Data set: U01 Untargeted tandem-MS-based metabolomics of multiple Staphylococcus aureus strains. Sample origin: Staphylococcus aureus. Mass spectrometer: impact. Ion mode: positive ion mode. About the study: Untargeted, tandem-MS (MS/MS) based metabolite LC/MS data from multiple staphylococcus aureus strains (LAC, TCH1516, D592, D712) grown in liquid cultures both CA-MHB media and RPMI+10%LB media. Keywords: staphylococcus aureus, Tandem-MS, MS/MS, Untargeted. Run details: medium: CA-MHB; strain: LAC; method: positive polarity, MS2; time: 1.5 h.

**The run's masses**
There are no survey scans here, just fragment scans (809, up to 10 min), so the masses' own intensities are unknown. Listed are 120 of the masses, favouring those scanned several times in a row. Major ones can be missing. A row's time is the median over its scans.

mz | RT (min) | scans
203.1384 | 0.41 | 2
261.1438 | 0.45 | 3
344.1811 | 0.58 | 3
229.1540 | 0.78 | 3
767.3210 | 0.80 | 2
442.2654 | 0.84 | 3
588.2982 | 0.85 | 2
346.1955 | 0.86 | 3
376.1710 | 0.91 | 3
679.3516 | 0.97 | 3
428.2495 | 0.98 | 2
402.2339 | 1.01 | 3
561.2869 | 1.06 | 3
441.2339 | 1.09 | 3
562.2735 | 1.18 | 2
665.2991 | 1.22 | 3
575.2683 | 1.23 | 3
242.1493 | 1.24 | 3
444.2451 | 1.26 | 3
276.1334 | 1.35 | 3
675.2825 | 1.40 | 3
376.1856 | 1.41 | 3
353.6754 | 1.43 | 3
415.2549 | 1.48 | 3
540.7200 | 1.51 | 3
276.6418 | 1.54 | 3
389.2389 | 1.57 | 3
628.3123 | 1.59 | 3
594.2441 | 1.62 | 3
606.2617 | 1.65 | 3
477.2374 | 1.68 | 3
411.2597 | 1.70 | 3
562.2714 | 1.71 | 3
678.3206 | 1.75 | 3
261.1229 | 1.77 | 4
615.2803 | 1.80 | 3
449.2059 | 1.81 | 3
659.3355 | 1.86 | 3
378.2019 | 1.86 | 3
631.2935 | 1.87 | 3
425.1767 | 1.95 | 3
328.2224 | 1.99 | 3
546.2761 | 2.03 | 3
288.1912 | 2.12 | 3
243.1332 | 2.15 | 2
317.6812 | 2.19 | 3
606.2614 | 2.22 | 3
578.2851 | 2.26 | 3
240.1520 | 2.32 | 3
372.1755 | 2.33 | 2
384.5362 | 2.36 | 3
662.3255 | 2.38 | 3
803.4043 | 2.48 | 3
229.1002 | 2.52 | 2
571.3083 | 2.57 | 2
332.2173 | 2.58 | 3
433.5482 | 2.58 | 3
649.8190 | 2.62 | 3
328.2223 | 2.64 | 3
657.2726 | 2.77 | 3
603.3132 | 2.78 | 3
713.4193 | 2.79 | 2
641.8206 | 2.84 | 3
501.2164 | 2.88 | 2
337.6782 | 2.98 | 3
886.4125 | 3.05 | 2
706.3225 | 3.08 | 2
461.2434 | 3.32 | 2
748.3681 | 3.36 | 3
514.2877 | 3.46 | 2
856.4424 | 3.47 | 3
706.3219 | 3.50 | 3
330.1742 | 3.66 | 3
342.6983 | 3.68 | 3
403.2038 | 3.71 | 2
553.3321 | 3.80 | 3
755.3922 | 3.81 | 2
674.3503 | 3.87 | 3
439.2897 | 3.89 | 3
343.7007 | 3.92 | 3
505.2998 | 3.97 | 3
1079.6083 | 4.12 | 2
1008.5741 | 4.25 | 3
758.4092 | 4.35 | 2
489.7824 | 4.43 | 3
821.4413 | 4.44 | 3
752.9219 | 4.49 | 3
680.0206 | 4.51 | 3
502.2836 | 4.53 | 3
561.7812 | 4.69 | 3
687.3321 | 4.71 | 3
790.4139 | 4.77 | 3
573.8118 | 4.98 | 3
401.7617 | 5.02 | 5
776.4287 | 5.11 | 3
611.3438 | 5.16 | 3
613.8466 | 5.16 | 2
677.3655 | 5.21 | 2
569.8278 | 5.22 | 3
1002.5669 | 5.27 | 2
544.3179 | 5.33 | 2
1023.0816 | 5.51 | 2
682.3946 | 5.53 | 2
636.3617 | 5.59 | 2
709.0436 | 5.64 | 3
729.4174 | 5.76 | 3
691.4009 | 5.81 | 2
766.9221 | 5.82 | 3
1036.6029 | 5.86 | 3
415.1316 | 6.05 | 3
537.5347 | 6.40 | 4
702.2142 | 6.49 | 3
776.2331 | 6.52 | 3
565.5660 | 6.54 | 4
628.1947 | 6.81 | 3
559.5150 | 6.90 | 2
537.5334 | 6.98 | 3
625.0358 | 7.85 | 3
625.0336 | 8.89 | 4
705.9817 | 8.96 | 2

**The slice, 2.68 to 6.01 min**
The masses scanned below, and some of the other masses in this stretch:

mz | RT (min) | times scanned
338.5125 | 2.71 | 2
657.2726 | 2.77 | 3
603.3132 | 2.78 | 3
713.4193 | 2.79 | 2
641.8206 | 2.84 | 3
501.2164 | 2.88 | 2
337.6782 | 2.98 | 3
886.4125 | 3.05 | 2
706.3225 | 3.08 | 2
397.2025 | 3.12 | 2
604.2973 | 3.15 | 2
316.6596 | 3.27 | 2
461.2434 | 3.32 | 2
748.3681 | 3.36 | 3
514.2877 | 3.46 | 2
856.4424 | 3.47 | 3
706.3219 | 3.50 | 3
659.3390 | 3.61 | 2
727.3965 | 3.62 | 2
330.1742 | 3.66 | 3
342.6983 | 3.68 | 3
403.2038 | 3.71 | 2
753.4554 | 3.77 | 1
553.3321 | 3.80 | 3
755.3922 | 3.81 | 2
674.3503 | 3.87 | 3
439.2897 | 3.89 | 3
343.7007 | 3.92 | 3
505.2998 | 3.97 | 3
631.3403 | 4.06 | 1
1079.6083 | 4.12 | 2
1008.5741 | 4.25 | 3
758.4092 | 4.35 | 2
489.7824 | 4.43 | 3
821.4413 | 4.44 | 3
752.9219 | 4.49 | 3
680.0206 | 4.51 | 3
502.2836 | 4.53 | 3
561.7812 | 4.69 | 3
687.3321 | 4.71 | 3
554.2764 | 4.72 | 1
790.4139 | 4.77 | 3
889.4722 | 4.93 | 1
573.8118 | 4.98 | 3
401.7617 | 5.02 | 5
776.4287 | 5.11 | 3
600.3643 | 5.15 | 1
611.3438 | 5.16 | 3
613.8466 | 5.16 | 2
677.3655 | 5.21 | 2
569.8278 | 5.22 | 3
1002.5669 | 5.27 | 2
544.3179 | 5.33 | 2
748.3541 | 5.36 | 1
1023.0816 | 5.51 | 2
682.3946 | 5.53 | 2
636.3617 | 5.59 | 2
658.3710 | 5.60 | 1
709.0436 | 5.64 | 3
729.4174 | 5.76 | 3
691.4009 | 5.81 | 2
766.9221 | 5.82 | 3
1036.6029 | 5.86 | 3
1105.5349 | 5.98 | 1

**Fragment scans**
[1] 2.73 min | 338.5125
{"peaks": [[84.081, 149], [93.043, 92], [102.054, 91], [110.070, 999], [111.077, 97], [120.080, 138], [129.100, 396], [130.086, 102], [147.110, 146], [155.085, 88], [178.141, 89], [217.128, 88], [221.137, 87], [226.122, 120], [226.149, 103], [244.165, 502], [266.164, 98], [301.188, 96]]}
By mass alone: 120.080 C8H10N+, 102.054 C4H8NO2+, 84.081 C5H10N+.

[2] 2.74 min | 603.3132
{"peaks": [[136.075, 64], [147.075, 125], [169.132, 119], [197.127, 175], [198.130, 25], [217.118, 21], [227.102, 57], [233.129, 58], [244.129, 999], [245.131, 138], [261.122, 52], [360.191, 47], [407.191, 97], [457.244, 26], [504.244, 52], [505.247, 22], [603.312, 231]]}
Likely CC(C)C(N)C(=O)N1CCCC1C(=O)NC(Cc1ccc(O)cc1)C(=O)N1CCCC1C(=O)NC(CCC(N)=O)C(=O)O or a close isomer (C29H42N6O8, [M+H]+). Confidence 0.80.
Assigned peaks: 603.312 C29H43N6O8+ (precursor); 504.244 C24H34N5O7+ loss of C5H9NO; 360.191 C19H26N3O4+; 261.122 C14H17N2O3+; 244.129 C10H18N3O4+; 233.129 C13H17N2O2+; 197.127 C10H17N2O2+; 169.132 C9H17N2O+; 147.075 C5H11N2O3+; 136.075 C8H10NO+

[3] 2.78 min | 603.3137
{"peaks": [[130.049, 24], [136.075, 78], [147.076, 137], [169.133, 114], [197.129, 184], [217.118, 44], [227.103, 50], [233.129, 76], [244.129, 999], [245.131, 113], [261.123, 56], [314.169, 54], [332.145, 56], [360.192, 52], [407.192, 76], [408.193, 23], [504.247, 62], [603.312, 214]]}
Likely CC(C)C(N)C(=O)N1CCCC1C(=O)NC(Cc1ccc(O)cc1)C(=O)N1CCCC1C(=O)NC(CCC(N)=O)C(=O)O or a close isomer (C29H42N6O8, [M+H]+). Confidence 0.80. Likely class: Polypeptides.
Assigned peaks: 603.312 C29H43N6O8+ (precursor); 314.169 C14H24N3O5+; 261.123 C14H17N2O3+; 244.129 C10H18N3O4+; 233.129 C13H17N2O2+; 197.129 C10H17N2O2+; 169.133 C9H17N2O+; 147.076 C5H11N2O3+; 136.075 C8H10NO+

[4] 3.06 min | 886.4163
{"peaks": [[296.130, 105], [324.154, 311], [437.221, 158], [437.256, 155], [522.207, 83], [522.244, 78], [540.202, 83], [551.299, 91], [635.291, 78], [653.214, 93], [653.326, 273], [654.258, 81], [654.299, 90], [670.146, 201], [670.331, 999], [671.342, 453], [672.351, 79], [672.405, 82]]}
C37H60N9O16+; most likely C37H59N9O16 as [M+H]+. No structure assigned. A better scan would help confirm this. Confidence 0.75.

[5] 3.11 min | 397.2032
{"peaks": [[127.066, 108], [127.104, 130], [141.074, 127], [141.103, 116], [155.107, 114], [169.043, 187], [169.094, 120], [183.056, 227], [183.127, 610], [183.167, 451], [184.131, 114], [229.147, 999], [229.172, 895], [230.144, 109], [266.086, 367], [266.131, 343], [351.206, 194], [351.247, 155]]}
Tentative composition C22H26FN4O2+. Confidence 0.69.
Assigned peaks: 266.131 C18H17FN+; 183.127 C10H16FN2+; 183.056 C8H8FN2O2+; 169.043 C12H6F+; 155.107 C9H15O2+; 141.103 C7H13N2O+; 127.066 C6H8FN2+

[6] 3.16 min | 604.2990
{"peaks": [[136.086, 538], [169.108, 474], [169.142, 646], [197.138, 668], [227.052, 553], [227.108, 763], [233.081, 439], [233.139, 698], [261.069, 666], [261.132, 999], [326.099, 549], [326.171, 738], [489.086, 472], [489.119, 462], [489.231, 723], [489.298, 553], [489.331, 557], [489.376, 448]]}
[M+H]+ of C29H41N5O9; a weak lead is beta-casochemotide-1, CC(C)C(NC(=O)C1CCCN1C(=O)C(N)Cc1ccc(O)cc1)C(=O)NC(CCC(=O)O)C(=O)N1CCCC1C(=O)O or something close to it. Confidence 0.67. Likely class: Polypeptides. A better scan would help confirm this.
Assigned peaks: 489.231 C24H33N4O7+; 197.138 C9H17N4O+; 169.108 C7H13N4O+; 136.086 C7H10N3+

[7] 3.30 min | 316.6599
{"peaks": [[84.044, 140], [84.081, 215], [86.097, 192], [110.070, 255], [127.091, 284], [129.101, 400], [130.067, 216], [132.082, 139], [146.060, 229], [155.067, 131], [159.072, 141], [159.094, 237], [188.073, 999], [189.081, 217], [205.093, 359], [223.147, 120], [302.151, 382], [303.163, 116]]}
By mass alone: 86.097 C5H12N+, 84.081 C5H10N+, 84.044 C4H6NO+.

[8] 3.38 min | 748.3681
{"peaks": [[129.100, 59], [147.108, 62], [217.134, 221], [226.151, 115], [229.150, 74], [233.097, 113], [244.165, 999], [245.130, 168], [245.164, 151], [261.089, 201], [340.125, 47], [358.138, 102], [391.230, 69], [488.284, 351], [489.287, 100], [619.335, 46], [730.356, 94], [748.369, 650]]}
Likely CSCCC(NC(=O)C(N)CCC(=O)O)C(=O)N1CCCC1C(=O)NC(Cc1ccccc1)C(=O)N1CCCC1C(=O)NC(CCCCN)C(=O)O or a close isomer (C35H53N7O9S, [M+H]+). Confidence 0.74.
Assigned peaks: 748.369 C35H54N7O9S+ (precursor); 730.356 C35H52N7O8S+ loss of H2O; 245.164 C15H21N2O+; 244.165 C11H22N3O3+; 226.151 C6H20N5O4+; 217.134 C13H17N2O+

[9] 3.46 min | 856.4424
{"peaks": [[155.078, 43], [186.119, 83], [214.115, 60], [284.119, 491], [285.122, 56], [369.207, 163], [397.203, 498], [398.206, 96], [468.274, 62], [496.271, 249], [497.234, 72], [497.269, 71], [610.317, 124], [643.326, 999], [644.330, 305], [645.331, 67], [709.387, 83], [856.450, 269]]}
C37H62N9O14+; most likely C37H61N9O14 as [M+H]+. No structure assigned. Confidence 0.85. Likely class: Carboxylic acids and derivatives.
Ranked candidates for C37H61N9O14 [M+H]+: 0.07 CCC(C)C(NC(=O)C(CCC(=O)O)NC(=O)CNC(=O)C1CCCN1C(=O)C(NC(=O)C(N)CC(N)=O)C(C)C)C(=O)NC(C(=O)NC(CCC(=O)O)C(=O)O)C(C)C (in silico); 0.04 CC(C)CC(NC(=O)C(CCC(=O)O)NC(=O)CNC(=O)C1CCCN1C(=O)C(NC(=O)C(N)CC(N)=O)C(C)C)C(=O)NC(C(=O)NC(CCC(=O)O)C(=O)O)C(C)C (in silico); 0.89 something else

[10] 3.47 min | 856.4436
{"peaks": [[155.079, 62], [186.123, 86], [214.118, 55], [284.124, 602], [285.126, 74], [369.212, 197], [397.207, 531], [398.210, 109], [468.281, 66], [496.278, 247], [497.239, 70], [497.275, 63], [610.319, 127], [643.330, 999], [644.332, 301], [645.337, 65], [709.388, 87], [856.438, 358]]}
C37H62N9O14+; most likely C37H61N9O14 as [M+H]+. No structure assigned. Confidence 0.85. Likely class: Carboxylic acids and derivatives.
Ranked candidates for C37H61N9O14 [M+H]+: 0.07 CCC(C)C(NC(=O)C(CCC(=O)O)NC(=O)CNC(=O)C1CCCN1C(=O)C(NC(=O)C(N)CC(N)=O)C(C)C)C(=O)NC(C(=O)NC(CCC(=O)O)C(=O)O)C(C)C (in silico); 0.04 CC(C)CC(NC(=O)C(CCC(=O)O)NC(=O)CNC(=O)C1CCCN1C(=O)C(NC(=O)C(N)CC(N)=O)C(C)C)C(=O)NC(C(=O)NC(CCC(=O)O)C(=O)O)C(C)C (in silico); 0.89 something else
Assigned peaks: 856.438 C37H62N9O14+ (precursor); 214.118 C9H16N3O3+; 186.123 C8H16N3O2+

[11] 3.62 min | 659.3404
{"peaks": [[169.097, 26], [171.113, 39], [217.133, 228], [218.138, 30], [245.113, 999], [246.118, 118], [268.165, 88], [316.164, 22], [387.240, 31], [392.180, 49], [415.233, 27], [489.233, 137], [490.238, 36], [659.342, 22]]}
Likely CC(NC(=O)C(N)C(C)C)C(=O)N1CCCC1C(=O)NC(Cc1ccccc1)C(=O)N1CCCC1C(=O)NC(CCC(=O)O)C(=O)O or a close isomer (C32H46N6O9, [M+H]+). Confidence 0.80.
Assigned peaks: 659.342 C32H47N6O9+ (precursor); 392.180 C19H26N3O6+; 268.165 C13H22N3O3+; 217.133 C13H17N2O+

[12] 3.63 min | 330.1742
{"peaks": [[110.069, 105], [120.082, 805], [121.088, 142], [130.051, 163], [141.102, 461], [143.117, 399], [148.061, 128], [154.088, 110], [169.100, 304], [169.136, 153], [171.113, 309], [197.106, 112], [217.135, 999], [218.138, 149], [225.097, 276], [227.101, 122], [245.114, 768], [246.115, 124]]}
Unassigned.

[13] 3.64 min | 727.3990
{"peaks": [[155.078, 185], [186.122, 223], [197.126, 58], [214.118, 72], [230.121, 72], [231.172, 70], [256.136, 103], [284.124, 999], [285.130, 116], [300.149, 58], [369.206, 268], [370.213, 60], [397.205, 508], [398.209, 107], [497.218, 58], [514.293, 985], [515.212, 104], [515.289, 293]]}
Tentative composition C32H55N8O11+. Confidence 0.88.
Assigned peaks: 231.172 C16H23O+; 214.118 C9H16N3O3+; 186.122 C8H16N3O2+

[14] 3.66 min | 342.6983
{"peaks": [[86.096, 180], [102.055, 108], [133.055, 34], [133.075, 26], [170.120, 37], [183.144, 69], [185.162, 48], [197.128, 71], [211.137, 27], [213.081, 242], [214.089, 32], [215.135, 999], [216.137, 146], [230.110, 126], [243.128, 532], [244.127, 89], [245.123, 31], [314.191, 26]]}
By mass alone: 102.055 C4H8NO2+, 86.096 C5H12N+.

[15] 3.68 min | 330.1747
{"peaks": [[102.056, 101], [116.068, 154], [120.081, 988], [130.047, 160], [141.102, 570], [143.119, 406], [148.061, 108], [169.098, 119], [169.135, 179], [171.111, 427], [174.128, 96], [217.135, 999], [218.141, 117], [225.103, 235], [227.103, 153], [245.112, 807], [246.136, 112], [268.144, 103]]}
By mass alone: 174.128 C12H16N+, 120.081 C8H10N+, 102.056 C4H8NO2+.

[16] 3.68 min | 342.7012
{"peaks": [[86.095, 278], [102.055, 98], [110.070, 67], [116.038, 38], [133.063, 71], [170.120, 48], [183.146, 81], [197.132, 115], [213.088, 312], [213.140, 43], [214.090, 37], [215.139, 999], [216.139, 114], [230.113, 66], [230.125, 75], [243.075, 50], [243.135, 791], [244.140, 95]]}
By mass alone: 102.055 C4H8NO2+, 86.095 C5H12N+.

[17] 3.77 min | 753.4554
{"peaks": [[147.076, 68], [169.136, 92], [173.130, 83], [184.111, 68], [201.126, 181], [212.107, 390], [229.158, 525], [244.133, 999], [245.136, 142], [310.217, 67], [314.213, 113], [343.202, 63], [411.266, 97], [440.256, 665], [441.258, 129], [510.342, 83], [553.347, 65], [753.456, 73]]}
C35H61N8O10+; most likely C35H60N8O10 as [M+H]+. No structure assigned. Confidence 0.90.
Assigned peaks: 314.213 C9H28N7O5+; 229.158 C16H21O+; 212.107 C14H14NO+; 201.126 C14H17O+; 184.111 C13H14N+; 173.130 C13H17+; 147.076 C5H11N2O3+

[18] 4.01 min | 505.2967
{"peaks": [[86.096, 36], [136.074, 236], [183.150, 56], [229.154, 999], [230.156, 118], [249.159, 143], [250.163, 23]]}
[M+H]+ of C26H40N4O6; a weak lead is CCC(C)C(NC(=O)C1CCCN1C(=O)C(NC(=O)C(N)Cc1ccc(O)cc1)C(C)CC)C(=O)O or something close to it. Confidence 0.53.
Ranked candidates for C26H40N4O6 [M+H]+: 0.38 CCC(C)C(NC(=O)C1CCCN1C(=O)C(NC(=O)C(N)Cc1ccc(O)cc1)C(C)CC)C(=O)O; 0.03 CCC(C)C(NC(=O)C1CCCN1C(=O)C(CC(C)C)NC(=O)C(N)Cc1ccc(O)cc1)C(=O)O (in silico); 0.03 CCC(C)C(NC(=O)C(N)Cc1ccc(O)cc1)C(=O)N1CCCC1C(=O)NC(CC(C)C)C(=O)O (in silico); 0.56 something else
Assigned peaks: 249.159 C14H21N2O2+; 229.154 C11H21N2O3+; 183.150 C10H19N2O+; 136.074 C8H10NO+

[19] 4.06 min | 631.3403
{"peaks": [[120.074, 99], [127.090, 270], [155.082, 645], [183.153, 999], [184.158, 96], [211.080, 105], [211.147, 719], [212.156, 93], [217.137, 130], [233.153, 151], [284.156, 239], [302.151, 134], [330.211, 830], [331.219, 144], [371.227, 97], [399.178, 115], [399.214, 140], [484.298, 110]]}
C31H47N6O8+; most likely C31H46N6O8 as [M+H]+. No structure assigned. Confidence 0.92. Likely class: Polypeptides. A better scan would help confirm this.
Assigned peaks: 484.298 C24H42N3O7+; 371.227 C17H31N4O5+; 331.219 C16H31N2O5+; 330.211 C14H28N5O4+; 284.156 C8H22N5O6+; 233.153 C15H21O2+; 211.147 C16H19+

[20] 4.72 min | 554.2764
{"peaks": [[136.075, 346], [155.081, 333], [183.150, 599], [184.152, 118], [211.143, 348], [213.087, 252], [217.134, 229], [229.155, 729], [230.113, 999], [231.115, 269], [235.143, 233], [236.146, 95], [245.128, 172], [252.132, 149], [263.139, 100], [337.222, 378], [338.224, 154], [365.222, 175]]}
Unknown.

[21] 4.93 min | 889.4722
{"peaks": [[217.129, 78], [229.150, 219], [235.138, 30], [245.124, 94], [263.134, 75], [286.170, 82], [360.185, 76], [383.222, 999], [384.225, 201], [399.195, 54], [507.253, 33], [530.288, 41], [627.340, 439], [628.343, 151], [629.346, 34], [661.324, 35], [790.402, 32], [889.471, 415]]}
[M+H]+ of C46H64N8O10; a weak lead is CCC(C)C(NC(=O)C1CCCN1C(=O)CNC(=O)C1CCCN1C(=O)C(Cc1ccccc1)NC(=O)C1CCCN1C(=O)C(Cc1ccc(O)cc1)NC(=O)C(N)C(C)C)C(=O)O or something close to it. Confidence 0.51.
Ranked candidates for C46H64N8O10 [M+H]+: 0.38 CCC(C)C(NC(=O)C1CCCN1C(=O)CNC(=O)C1CCCN1C(=O)C(Cc1ccccc1)NC(=O)C1CCCN1C(=O)C(Cc1ccc(O)cc1)NC(=O)C(N)C(C)C)C(=O)O; 0.62 something else
Assigned peaks: 889.471 C46H65N8O10+ (precursor); 286.170 C8H24N5O6+; 217.129 C8H17N4O3+

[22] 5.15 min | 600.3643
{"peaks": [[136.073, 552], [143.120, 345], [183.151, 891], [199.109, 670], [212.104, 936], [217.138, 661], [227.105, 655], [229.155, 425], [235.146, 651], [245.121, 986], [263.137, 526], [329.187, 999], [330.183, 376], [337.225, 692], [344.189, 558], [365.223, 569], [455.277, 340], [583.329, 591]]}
Not annotated.

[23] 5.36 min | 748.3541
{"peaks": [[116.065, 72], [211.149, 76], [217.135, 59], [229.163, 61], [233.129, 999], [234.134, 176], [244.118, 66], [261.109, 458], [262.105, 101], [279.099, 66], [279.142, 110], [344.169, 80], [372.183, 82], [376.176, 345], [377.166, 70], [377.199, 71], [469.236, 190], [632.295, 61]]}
Unknown.

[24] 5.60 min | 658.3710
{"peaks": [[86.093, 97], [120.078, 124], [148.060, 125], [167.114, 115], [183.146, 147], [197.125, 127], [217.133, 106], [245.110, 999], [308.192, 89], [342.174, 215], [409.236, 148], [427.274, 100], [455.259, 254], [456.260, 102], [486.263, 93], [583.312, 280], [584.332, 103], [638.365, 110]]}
Losses from the precursor: HF to 638.365.

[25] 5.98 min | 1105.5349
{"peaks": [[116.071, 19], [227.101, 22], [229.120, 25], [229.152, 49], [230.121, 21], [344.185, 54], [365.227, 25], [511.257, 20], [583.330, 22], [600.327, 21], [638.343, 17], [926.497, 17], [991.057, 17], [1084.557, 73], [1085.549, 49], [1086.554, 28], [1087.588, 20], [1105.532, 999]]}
By mass alone: 116.071 C5H10NO2+.

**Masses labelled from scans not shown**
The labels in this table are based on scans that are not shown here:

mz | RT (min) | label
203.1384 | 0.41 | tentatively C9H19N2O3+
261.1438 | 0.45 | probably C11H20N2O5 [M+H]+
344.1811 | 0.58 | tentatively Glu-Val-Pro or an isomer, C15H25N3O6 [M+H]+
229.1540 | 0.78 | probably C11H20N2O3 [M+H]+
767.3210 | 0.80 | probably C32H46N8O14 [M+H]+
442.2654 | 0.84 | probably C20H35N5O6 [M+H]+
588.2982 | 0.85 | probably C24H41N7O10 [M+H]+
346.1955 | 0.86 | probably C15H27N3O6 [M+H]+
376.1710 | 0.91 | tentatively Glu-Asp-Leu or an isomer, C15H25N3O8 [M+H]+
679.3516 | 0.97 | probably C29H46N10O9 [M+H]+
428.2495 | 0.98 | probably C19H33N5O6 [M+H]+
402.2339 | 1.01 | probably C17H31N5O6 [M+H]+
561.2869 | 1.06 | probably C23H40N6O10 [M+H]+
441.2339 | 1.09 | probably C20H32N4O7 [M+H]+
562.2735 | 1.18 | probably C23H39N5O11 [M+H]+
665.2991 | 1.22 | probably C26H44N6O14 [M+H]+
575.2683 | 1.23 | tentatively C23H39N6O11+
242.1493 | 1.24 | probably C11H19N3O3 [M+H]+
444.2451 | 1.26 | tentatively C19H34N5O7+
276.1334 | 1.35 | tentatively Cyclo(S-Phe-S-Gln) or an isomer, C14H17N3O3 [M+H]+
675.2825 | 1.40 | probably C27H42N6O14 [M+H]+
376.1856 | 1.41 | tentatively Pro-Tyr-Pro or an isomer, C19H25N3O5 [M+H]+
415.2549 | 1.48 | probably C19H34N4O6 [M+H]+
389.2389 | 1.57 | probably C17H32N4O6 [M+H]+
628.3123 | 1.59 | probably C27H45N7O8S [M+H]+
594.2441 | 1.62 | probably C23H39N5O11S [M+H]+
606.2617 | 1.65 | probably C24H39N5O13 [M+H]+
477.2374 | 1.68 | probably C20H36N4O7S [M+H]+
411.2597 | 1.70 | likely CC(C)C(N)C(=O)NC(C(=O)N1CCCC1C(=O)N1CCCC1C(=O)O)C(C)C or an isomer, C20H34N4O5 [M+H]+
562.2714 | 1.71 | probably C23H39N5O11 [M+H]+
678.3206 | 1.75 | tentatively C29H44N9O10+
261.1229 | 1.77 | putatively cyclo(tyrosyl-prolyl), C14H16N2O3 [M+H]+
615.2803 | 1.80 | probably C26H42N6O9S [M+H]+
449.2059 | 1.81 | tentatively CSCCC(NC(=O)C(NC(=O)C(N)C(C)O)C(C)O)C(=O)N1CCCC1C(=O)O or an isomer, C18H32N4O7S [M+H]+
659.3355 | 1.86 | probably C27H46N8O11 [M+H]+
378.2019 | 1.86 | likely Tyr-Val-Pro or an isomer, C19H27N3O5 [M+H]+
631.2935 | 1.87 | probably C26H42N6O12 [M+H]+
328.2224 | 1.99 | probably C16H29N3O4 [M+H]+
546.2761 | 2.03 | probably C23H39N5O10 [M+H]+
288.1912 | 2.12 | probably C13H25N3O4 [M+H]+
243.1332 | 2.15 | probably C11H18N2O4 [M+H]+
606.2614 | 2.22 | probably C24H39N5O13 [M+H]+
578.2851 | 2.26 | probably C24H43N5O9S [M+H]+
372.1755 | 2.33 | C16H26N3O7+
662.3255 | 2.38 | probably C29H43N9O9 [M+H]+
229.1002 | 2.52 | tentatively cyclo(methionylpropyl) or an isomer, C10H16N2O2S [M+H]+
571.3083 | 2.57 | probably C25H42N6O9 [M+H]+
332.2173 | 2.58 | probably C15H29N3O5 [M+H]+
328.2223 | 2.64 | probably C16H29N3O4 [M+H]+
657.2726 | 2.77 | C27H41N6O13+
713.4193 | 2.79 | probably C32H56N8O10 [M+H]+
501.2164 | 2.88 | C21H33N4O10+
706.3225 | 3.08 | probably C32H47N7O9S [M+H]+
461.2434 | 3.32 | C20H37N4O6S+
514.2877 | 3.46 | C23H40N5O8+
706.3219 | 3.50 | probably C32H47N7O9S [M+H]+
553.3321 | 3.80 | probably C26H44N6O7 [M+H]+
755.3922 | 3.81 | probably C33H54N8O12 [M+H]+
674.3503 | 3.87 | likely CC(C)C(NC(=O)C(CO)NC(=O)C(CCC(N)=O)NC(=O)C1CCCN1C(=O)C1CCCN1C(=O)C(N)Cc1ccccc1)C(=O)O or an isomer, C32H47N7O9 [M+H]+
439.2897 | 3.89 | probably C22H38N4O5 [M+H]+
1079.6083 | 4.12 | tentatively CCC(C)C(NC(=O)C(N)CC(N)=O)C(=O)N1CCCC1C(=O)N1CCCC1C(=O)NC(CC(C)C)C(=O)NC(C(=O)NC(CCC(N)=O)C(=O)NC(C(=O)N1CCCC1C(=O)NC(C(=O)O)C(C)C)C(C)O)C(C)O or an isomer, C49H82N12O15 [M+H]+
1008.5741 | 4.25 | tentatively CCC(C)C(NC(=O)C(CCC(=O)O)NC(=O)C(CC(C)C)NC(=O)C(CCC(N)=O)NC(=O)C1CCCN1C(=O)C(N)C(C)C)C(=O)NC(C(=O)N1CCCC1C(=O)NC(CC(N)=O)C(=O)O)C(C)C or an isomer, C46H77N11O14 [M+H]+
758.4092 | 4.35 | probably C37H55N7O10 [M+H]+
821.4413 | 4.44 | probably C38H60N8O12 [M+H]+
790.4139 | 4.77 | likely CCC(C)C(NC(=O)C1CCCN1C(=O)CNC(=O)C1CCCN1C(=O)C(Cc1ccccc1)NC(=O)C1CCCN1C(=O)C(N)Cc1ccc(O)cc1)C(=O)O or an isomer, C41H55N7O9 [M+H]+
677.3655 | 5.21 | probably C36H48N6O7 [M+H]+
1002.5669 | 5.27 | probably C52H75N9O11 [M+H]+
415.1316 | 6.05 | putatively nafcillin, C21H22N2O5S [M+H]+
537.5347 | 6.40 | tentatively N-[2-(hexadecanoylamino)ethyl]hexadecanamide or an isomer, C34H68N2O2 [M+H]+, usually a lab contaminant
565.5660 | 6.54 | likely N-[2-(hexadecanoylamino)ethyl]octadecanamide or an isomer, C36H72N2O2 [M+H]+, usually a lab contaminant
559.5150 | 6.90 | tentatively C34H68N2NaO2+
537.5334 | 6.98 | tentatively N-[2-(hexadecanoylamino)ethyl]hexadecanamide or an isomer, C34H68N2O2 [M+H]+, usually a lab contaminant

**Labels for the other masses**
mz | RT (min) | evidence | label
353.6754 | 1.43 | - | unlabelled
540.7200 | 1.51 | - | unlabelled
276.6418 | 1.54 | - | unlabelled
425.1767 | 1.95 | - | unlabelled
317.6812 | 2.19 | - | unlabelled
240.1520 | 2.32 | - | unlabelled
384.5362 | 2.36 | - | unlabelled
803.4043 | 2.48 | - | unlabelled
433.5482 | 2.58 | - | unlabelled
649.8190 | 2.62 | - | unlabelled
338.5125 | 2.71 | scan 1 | unlabelled
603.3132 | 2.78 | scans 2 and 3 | likely CC(C)C(N)C(=O)N1CCCC1C(=O)NC(Cc1ccc(O)cc1)C(=O)N1CCCC1C(=O)NC(CCC(N)=O)C(=O)O or an isomer, C29H42N6O8 [M+H]+
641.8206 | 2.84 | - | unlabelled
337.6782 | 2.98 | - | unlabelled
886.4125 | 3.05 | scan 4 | probably C37H59N9O16 [M+H]+
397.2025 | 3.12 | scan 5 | tentatively C22H26FN4O2+
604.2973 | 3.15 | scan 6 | tentatively beta-casochemotide-1 or an isomer, C29H41N5O9 [M+H]+
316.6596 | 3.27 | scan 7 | unlabelled
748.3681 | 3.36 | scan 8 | likely CSCCC(NC(=O)C(N)CCC(=O)O)C(=O)N1CCCC1C(=O)NC(Cc1ccccc1)C(=O)N1CCCC1C(=O)NC(CCCCN)C(=O)O or an isomer, C35H53N7O9S [M+H]+
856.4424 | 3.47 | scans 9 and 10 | probably C37H61N9O14 [M+H]+
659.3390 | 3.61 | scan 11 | likely CC(NC(=O)C(N)C(C)C)C(=O)N1CCCC1C(=O)NC(Cc1ccccc1)C(=O)N1CCCC1C(=O)NC(CCC(=O)O)C(=O)O or an isomer, C32H46N6O9 [M+H]+
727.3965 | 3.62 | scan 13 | tentatively C32H55N8O11+
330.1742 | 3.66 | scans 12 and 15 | unlabelled
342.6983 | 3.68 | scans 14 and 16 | unlabelled
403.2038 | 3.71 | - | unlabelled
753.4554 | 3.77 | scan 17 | probably C35H60N8O10 [M+H]+
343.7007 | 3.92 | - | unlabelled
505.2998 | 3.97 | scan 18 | tentatively CCC(C)C(NC(=O)C1CCCN1C(=O)C(NC(=O)C(N)Cc1ccc(O)cc1)C(C)CC)C(=O)O or an isomer, C26H40N4O6 [M+H]+
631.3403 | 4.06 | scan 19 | probably C31H46N6O8 [M+H]+
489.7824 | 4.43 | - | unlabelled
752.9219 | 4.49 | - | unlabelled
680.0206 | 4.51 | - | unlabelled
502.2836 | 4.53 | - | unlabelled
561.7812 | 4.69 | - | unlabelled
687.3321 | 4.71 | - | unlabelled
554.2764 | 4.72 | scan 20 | unlabelled
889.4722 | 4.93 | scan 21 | tentatively CCC(C)C(NC(=O)C1CCCN1C(=O)CNC(=O)C1CCCN1C(=O)C(Cc1ccccc1)NC(=O)C1CCCN1C(=O)C(Cc1ccc(O)cc1)NC(=O)C(N)C(C)C)C(=O)O or an isomer, C46H64N8O10 [M+H]+
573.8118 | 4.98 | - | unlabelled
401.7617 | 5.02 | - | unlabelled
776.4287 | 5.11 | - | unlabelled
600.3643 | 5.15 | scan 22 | unlabelled
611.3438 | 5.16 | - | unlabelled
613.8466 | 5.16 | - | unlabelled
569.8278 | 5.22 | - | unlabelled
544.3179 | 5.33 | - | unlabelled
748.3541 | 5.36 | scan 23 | unlabelled
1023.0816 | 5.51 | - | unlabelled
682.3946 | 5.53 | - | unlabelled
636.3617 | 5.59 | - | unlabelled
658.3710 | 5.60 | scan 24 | unlabelled
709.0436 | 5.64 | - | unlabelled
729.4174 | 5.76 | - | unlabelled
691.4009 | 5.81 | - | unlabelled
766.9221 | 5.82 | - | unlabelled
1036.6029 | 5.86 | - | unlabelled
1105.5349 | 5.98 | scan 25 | unlabelled
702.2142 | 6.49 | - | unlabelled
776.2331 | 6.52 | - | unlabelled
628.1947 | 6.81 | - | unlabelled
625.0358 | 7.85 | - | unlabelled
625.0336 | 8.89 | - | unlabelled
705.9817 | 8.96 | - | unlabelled